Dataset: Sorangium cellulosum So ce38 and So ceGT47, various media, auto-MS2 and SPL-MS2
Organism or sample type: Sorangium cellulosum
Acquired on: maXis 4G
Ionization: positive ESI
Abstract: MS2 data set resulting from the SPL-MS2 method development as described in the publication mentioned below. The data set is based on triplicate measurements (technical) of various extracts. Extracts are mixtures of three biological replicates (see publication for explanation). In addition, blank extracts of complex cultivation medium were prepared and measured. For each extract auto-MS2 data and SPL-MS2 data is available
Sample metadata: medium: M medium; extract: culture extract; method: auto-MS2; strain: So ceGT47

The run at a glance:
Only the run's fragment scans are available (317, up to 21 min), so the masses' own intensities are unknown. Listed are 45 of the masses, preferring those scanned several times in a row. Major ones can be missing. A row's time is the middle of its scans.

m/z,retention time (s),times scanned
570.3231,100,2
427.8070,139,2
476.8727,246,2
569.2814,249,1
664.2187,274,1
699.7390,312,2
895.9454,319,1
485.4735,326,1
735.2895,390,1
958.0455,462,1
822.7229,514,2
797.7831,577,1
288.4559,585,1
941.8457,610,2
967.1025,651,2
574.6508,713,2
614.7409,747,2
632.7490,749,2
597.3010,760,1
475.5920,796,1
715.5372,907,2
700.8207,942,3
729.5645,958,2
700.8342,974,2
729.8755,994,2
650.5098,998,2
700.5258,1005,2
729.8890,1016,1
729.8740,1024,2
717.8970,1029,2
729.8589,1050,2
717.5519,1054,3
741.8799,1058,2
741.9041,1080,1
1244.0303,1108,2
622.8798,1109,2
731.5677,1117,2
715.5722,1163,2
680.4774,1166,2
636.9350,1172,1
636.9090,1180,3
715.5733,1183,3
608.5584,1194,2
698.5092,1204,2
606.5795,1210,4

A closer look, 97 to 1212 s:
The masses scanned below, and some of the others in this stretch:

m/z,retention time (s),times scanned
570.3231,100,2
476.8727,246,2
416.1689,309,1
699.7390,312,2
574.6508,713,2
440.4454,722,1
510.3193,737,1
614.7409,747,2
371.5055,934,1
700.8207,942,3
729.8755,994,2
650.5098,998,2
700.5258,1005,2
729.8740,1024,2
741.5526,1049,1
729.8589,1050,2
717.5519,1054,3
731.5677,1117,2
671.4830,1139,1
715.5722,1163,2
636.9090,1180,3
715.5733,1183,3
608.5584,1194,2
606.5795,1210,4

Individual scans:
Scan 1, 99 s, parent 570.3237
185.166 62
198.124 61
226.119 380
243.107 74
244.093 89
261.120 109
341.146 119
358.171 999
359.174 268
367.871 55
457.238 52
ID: C25H44N7O8+; most likely C25H43N7O8 as [M+H]+. No structure assigned.
Assigned peaks: m/z 185.166 C10H21N2O+; m/z 198.124 C9H16N3O2+; m/z 226.119 C10H16N3O3+; m/z 261.120 C9H17N4O5+; m/z 341.146 C14H21N4O6+; m/z 358.171 C14H24N5O6+; m/z 457.238 C19H33N6O7+

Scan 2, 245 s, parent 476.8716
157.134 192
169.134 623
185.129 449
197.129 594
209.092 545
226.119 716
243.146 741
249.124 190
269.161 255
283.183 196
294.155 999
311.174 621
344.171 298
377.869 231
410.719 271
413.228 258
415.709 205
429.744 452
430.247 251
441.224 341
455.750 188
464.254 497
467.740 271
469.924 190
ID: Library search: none. No confident formula. Low-mass fragments fit 169.134 C9H17N2O+, 157.134 C8H17N2O+.

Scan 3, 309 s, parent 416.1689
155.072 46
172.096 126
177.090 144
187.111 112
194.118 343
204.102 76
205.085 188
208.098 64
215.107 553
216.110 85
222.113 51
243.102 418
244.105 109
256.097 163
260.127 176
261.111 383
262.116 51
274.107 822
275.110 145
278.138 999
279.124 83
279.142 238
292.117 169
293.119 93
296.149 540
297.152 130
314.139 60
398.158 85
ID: Ion formula probably C22H26NO7+.
Assigned peaks: m/z 172.096 C8H14NO3+; m/z 177.090 C11H13O2+; m/z 187.111 C13H15O+; m/z 194.118 C11H16NO2+; m/z 204.102 C12H14NO2+; m/z 205.085 C12H13O3+; m/z 208.098 C11H14NO3+; m/z 215.107 C14H15O2+; m/z 222.113 C12H16NO3+; m/z 243.102 C15H15O3+; m/z 256.097 C15H14NO3+; m/z 260.127 C15H18NO3+; m/z 261.111 C15H17O4+; m/z 274.107 C15H16NO4+; m/z 278.138 C15H20NO4+; m/z 279.124 C15H19O5+; m/z 292.117 C15H18NO5+; m/z 296.149 C15H22NO5+; m/z 314.139 C18H20NO4+; m/z 398.158 C22H24NO6+

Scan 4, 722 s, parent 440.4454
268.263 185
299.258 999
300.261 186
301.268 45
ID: C28H58NO2+; most likely C28H54O2 as [M+NH4]+. No structure assigned. Much of the strong signal is not assigned to this ion.

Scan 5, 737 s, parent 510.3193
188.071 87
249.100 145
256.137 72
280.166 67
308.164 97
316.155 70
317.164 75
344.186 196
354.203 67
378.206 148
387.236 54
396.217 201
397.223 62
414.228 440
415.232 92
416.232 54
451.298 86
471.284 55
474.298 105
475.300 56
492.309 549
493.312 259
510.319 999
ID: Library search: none. No confident formula. Precursor loses H2O to 492.309, 2 H2O to 474.298.

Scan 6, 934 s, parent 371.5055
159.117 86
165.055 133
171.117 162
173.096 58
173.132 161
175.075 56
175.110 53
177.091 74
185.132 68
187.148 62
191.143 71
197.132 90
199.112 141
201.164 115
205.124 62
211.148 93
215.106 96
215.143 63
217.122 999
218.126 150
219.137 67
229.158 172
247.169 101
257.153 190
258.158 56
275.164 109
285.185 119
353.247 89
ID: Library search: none. No confident formula. Low-mass fragments fit 171.117 C13H15+, 159.117 C12H15+.

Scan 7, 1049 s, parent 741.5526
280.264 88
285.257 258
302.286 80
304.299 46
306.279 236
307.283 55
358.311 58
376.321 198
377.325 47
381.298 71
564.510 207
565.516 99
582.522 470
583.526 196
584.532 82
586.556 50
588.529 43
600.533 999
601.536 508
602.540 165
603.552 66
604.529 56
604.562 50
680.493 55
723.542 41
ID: Ion formula probably C41H78N2O7P+.
Assigned peaks: m/z 280.264 C18H34NO+; m/z 285.257 C21H33+; m/z 302.286 C21H36N+; m/z 304.299 C21H38N+; m/z 306.279 C20H36NO+; m/z 358.311 C24H40NO+; m/z 376.321 C24H42NO2+; m/z 582.522 C39H68NO2+; m/z 586.556 C39H72NO2+; m/z 600.533 C39H70NO3+; m/z 604.529 C38H70NO4+; m/z 723.542 C41H76N2O6P+

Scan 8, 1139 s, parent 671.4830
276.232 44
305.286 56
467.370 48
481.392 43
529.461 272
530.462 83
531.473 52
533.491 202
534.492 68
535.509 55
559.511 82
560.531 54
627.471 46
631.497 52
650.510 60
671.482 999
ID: Ion formula probably C37H69NO7P+. The selected precursor is its M+1 isotope peak.

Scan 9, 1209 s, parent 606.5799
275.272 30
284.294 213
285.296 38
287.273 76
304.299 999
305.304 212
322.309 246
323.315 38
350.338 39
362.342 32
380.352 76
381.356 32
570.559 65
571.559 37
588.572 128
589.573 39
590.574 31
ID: Likely the lipid Cer 39:2;O2 (C39H75NO3, [M+H]+).
Assigned peaks: m/z 284.294 C18H38NO+; m/z 287.273 C21H35+; m/z 304.299 C21H38N+; m/z 322.309 C21H40NO+; m/z 380.352 C24H46NO2+; m/z 570.559 C39H72NO+; m/z 588.572 C39H74NO2+

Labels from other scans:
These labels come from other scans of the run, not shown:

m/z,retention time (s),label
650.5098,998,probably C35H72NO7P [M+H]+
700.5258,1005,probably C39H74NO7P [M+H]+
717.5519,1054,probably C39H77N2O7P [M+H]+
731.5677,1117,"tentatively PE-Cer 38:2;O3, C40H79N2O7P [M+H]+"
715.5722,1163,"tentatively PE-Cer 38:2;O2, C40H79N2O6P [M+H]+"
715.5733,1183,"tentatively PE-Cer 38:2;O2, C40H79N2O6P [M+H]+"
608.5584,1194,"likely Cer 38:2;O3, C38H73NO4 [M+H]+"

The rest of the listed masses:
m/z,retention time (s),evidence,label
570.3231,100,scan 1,probably C25H43N7O8 [M+H]+
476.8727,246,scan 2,unknown
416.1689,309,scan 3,tentatively C22H26NO7+
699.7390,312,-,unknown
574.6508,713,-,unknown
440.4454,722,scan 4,probably C28H54O2 [M+NH4]+ (the spectrum may be mixed)
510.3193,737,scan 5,unknown
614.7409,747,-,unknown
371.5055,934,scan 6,unknown
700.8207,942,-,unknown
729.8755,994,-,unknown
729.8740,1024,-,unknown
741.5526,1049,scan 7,tentatively C41H78N2O7P+
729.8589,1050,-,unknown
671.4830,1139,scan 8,perhaps an isotope peak of C37H69NO7P+
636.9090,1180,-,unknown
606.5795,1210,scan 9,"likely Cer 39:2;O2, C39H75NO3 [M+H]+"